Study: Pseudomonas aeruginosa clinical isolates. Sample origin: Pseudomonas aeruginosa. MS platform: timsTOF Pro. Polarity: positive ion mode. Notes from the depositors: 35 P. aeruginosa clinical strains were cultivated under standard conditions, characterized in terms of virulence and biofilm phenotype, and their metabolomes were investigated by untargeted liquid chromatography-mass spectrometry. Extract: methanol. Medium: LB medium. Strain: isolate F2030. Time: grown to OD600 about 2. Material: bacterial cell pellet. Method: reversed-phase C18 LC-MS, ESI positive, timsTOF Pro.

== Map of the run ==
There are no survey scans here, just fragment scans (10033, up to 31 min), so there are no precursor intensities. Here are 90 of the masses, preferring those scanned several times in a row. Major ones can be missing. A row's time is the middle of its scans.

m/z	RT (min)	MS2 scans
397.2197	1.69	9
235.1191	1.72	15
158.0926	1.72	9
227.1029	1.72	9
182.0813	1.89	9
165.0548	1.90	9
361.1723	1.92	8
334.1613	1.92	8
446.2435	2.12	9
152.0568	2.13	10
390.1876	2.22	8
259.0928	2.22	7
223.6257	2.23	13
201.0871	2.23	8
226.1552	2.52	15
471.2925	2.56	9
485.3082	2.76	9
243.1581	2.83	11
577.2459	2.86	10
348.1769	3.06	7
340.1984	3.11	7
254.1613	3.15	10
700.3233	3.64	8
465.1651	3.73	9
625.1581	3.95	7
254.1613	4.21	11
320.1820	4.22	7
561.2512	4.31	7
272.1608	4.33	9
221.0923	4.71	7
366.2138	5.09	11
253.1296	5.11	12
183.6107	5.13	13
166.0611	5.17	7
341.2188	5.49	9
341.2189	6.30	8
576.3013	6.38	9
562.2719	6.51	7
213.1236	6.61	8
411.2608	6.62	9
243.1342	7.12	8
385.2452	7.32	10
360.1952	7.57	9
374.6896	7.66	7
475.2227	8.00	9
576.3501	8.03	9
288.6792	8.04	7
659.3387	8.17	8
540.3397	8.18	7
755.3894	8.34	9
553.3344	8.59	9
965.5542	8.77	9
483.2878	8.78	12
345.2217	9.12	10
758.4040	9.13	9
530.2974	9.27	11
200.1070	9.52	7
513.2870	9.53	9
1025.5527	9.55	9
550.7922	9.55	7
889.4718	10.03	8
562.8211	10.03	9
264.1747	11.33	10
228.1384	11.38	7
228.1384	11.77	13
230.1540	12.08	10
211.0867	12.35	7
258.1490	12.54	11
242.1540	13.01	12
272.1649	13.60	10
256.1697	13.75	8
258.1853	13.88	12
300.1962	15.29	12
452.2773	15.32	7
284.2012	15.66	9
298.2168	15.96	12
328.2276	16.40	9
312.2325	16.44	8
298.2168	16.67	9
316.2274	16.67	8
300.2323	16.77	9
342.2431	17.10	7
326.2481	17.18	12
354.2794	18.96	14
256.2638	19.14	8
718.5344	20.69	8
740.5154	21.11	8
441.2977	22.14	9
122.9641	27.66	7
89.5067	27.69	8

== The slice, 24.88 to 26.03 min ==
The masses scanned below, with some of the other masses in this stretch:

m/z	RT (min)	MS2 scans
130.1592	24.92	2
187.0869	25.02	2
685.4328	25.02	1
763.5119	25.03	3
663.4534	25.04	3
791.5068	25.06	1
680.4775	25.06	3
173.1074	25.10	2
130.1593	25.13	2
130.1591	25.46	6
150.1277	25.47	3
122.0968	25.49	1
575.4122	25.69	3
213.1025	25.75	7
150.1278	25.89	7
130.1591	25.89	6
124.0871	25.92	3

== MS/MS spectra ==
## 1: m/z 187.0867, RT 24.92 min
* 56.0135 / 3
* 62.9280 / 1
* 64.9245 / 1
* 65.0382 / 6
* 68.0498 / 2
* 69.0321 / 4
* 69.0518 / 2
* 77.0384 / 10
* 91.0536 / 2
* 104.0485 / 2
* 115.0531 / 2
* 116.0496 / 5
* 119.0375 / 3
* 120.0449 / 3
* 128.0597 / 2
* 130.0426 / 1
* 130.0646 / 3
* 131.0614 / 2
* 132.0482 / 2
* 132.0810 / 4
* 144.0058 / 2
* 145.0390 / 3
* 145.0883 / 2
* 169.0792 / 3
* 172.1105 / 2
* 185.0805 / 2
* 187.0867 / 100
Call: Ion C11H11N2O+, likely [M+H]+ of C11H10N2O; structure open. Confidence 0.95.
Structure candidates for C11H10N2O [M+H]+, most likely first: Deoxyvasicinone, O=c1c2ccccc2nc2n1CCC2 0.25; 9-oxo-7,8-dihydro-6H-pyrido[1,2-a]azepine-10-carbonitrile, N#CC1=C2C=CC=CN2CCCC1=O 0.03; other 0.72
Peak formulas, by exact mass: 145.0883 = C10H11N+•; 145.0390 = C8H5N2O+; 132.0810 = C9H10N+; 131.0614 = C8H7N2+; 130.0646 = C9H8N+; 120.0449 = C7H6NO+; 119.0375 = C7H5NO+•; 116.0496 = C8H6N+; 91.0536 = C7H7+; 77.0384 = C6H5+; 68.0498 = C4H6N+; 65.0382 = C5H5+; 56.0135 = C2H2NO+

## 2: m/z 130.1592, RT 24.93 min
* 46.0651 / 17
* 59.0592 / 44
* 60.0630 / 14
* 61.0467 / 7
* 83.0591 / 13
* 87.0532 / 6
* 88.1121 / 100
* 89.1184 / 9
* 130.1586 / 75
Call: Composition C8H20N+; not identified further. Confidence 0.99.
Peak formulas, by exact mass: 130.1586 = C8H20N+ precursor; 88.1121 = C5H14N+; 46.0651 = C2H8N+

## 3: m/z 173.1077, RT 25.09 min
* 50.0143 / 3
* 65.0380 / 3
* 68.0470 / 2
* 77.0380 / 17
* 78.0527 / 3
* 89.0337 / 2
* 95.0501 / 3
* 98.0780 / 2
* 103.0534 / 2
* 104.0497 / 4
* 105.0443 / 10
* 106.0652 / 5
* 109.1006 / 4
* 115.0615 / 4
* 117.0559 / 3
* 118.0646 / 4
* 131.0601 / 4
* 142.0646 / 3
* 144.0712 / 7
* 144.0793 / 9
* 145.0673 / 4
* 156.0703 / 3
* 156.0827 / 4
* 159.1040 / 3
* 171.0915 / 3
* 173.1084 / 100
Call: Composition C11H13N2+; not identified further. Confidence 0.96.
Peak formulas, by exact mass: 173.1084 = C11H13N2+ precursor; 142.0646 = C10H8N+; 131.0601 = C8H7N2+; 118.0646 = C8H8N+; 106.0652 = C7H8N+; 105.0443 = C6H5N2+; 104.0497 = C7H6N+; 103.0534 = C8H7+; 77.0380 = C6H5+; 65.0380 = C5H5+; 50.0143 = C4H2+•

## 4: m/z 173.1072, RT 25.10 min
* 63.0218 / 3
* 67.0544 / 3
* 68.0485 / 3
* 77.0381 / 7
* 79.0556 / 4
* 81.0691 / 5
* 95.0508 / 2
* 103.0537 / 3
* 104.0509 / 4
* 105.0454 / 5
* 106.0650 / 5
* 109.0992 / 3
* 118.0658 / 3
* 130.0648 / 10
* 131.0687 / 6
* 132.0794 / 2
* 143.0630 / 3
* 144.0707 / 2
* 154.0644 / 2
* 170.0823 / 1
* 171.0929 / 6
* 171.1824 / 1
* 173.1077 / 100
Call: Composition C11H13N2+; not identified further. Confidence 0.97.
Peak formulas, by exact mass: 173.1077 = C11H13N2+ precursor; 130.0648 = C9H8N+; 118.0658 = C8H8N+; 106.0650 = C7H8N+; 105.0454 = C6H5N2+; 103.0537 = C8H7+; 81.0691 = C6H9+; 77.0381 = C6H5+; 68.0485 = C4H6N+; 67.0544 = C5H7+

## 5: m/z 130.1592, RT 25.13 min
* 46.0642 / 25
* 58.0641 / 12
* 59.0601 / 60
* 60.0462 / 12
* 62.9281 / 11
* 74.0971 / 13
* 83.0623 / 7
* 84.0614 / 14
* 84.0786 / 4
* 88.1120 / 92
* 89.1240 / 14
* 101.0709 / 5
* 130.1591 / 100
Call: Composition C8H20N+; not identified further. Confidence 0.99. Likely class: Organonitrogen compounds.
Peak formulas, by exact mass: 130.1591 = C8H20N+ precursor; 88.1120 = C5H14N+; 74.0971 = C4H12N+; 46.0642 = C2H8N+

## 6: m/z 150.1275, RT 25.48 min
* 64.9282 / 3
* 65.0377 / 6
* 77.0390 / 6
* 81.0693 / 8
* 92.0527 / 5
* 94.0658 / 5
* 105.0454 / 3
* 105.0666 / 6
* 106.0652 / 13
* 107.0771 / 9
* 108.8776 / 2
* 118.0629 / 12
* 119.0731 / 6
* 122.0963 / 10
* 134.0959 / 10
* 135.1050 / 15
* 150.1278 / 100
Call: Composition C10H16N+; not identified further. Confidence 0.97.
Peak formulas, by exact mass: 150.1278 = C10H16N+ precursor; 135.1050 = C9H13N+•; 134.0959 = C9H12N+; 122.0963 = C8H12N+; 106.0652 = C7H8N+; 94.0658 = C6H8N+; 81.0693 = C6H9+; 77.0390 = C6H5+; 65.0377 = C5H5+

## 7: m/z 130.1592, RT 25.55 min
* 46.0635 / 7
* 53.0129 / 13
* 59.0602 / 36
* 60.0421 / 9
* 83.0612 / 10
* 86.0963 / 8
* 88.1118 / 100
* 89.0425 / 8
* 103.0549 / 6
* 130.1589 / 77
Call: Composition C8H20N+; not identified further. Confidence 0.99.
Peak formulas, by exact mass: 130.1589 = C8H20N+ precursor; 88.1118 = C5H14N+; 86.0963 = C5H12N+

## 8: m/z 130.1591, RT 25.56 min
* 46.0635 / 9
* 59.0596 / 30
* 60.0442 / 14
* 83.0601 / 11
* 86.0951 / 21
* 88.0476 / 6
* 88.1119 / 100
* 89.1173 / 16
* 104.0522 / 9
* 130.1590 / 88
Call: Composition C8H20N+; not identified further. Confidence 0.99.
Peak formulas, by exact mass: 130.1590 = C8H20N+ precursor; 88.1119 = C5H14N+

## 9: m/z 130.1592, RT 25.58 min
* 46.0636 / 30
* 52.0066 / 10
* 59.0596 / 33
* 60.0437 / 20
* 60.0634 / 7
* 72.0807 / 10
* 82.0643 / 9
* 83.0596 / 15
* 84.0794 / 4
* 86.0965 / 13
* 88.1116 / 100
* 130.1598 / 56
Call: Composition C8H20N+; not identified further. Confidence 0.99.
Peak formulas, by exact mass: 130.1598 = C8H20N+ precursor; 88.1116 = C5H14N+; 86.0965 = C5H12N+; 72.0807 = C4H10N+

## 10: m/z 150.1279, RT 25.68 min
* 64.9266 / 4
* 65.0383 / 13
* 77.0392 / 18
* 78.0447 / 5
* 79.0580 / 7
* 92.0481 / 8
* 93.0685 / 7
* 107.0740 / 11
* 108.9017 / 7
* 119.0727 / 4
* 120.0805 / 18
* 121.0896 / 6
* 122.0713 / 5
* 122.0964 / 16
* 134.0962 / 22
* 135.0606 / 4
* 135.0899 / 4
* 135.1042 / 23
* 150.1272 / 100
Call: Composition C10H16N+; not identified further. Confidence 1.00.
Peak formulas, by exact mass: 150.1272 = C10H16N+ precursor; 135.1042 = C9H13N+•; 134.0962 = C9H12N+; 122.0964 = C8H12N+; 121.0896 = C8H11N+•; 120.0805 = C8H10N+; 107.0740 = C7H9N+•; 77.0392 = C6H5+; 65.0383 = C5H5+

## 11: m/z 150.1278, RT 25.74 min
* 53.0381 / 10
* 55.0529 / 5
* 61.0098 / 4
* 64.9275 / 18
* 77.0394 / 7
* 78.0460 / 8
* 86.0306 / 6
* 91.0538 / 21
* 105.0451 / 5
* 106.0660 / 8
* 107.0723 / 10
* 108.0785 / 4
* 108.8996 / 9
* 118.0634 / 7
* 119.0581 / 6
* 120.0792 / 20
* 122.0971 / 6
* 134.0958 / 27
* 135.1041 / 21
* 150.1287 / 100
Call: Composition C10H16N+; not identified further. Confidence 0.95.
Peak formulas, by exact mass: 150.1287 = C10H16N+ precursor; 135.1041 = C9H13N+•; 134.0958 = C9H12N+; 122.0971 = C8H12N+; 107.0723 = C7H9N+•; 106.0660 = C7H8N+; 91.0538 = C7H7+; 78.0460 = C6H6+•; 77.0394 = C6H5+; 53.0381 = C4H5+

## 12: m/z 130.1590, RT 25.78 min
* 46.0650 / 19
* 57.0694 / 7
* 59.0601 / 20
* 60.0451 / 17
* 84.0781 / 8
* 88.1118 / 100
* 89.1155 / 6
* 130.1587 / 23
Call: Composition C8H20N+; not identified further. Confidence 0.99. Likely class: Organonitrogen compounds.
Peak formulas, by exact mass: 130.1587 = C8H20N+ precursor; 88.1118 = C5H14N+; 57.0694 = C4H9+; 46.0650 = C2H8N+

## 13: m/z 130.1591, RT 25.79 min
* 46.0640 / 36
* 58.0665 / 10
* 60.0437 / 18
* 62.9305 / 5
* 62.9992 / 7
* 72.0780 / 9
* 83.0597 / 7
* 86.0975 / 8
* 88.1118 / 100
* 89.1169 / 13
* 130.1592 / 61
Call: Composition C8H20N+; not identified further. Confidence 0.99.
Peak formulas, by exact mass: 130.1592 = C8H20N+ precursor; 88.1118 = C5H14N+

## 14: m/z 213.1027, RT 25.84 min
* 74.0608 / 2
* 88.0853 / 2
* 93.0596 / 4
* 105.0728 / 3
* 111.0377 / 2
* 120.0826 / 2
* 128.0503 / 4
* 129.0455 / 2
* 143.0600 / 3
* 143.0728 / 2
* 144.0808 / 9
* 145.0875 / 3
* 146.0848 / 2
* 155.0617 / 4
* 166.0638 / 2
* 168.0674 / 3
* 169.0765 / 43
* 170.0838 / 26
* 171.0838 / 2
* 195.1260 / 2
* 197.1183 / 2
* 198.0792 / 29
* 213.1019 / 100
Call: Harmine, C13H12N2O, [M+H]+, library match (level 2). SMILES COc1ccc2c(c1)[nH]c1c(C)nccc12.
Peak formulas, by exact mass: 213.1019 = C13H13N2O+ precursor; 198.0792 = C12H10N2O+•; 170.0838 = C11H10N2+•; 169.0765 = C11H9N2+; 144.0808 = C10H10N+; 128.0503 = C9H6N+

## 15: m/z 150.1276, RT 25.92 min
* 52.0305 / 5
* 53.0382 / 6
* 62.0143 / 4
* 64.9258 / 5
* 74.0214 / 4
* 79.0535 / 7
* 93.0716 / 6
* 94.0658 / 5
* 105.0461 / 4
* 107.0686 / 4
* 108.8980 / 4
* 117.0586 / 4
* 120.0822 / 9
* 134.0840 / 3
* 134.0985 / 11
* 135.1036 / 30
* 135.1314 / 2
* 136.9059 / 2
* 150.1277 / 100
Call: Composition C10H16N+; not identified further. Confidence 0.91.
Peak formulas, by exact mass: 150.1277 = C10H16N+ precursor; 135.1036 = C9H13N+•; 94.0658 = C6H8N+; 79.0535 = C6H7+; 53.0382 = C4H5+

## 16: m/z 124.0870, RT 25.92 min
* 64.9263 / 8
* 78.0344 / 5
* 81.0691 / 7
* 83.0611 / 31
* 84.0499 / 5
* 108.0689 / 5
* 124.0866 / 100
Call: Composition C6H10N3+; not identified further. Confidence 0.97.
Peak formulas, by exact mass: 124.0866 = C6H10N3+ precursor; 108.0689 = C6H8N2+•; 83.0611 = C4H7N2+; 78.0344 = C5H4N+

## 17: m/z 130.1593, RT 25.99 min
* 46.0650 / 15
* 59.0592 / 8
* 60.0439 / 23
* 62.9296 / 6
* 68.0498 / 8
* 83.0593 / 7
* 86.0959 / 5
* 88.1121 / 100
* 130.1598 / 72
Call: Composition C8H20N+; not identified further. Confidence 0.99. Likely class: Organonitrogen compounds.
Peak formulas, by exact mass: 130.1598 = C8H20N+ precursor; 88.1121 = C5H14N+; 86.0959 = C5H12N+; 46.0650 = C2H8N+

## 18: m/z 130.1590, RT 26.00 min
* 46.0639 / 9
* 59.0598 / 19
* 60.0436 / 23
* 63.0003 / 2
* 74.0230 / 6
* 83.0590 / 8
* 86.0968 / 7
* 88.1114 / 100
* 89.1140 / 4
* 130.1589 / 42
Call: Composition C8H20N+; not identified further. Confidence 0.99.
Peak formulas, by exact mass: 130.1589 = C8H20N+ precursor; 88.1114 = C5H14N+; 86.0968 = C5H12N+

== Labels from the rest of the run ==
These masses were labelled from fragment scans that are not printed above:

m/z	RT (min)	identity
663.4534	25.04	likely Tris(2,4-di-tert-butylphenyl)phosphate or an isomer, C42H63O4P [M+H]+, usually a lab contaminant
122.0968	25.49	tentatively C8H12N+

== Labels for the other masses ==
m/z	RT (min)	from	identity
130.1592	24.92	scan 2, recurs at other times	C8H20N+ (perhaps background, or a peak's tail)
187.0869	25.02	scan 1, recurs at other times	probably C11H10N2O [M+H]+ (perhaps background, or a peak's tail)
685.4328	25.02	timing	probably [M+Na]+ of the molecule that gives 663.4534 (likely Tris(2,4-di-tert-butylphenyl)phosphate or an isomer), usually a lab contaminant
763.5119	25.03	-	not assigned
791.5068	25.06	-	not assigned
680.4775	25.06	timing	probably [M+NH4]+ of the molecule that gives 663.4534 (likely Tris(2,4-di-tert-butylphenyl)phosphate or an isomer), usually a lab contaminant
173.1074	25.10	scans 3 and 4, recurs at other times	C11H13N2+ (perhaps background, or a peak's tail)
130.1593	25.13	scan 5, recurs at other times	C8H20N+ (perhaps background, or a peak's tail)
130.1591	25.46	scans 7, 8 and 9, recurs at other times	C8H20N+ (perhaps background, or a peak's tail)
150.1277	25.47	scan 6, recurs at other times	C10H16N+ (perhaps background, or a peak's tail)
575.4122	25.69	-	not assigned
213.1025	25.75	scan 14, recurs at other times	putatively Harmine, C13H12N2O [M+H]+ (perhaps background, or a peak's tail)
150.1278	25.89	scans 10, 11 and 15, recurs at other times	C10H16N+ (perhaps background, or a peak's tail)
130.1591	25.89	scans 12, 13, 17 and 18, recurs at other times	C8H20N+ (perhaps background, or a peak's tail)
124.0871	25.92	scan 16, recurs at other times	C6H10N3+ (perhaps background, or a peak's tail)

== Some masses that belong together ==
- At 25.04 min, 3 masses probably come from one molecule, likely Tris(2,4-di-tert-butylphenyl)phosphate or an isomer (C42H63O4P), usually a lab contaminant: 663.4534 [M+H]+, 685.4328 [M+Na]+ and 680.4775 [M+NH4]+.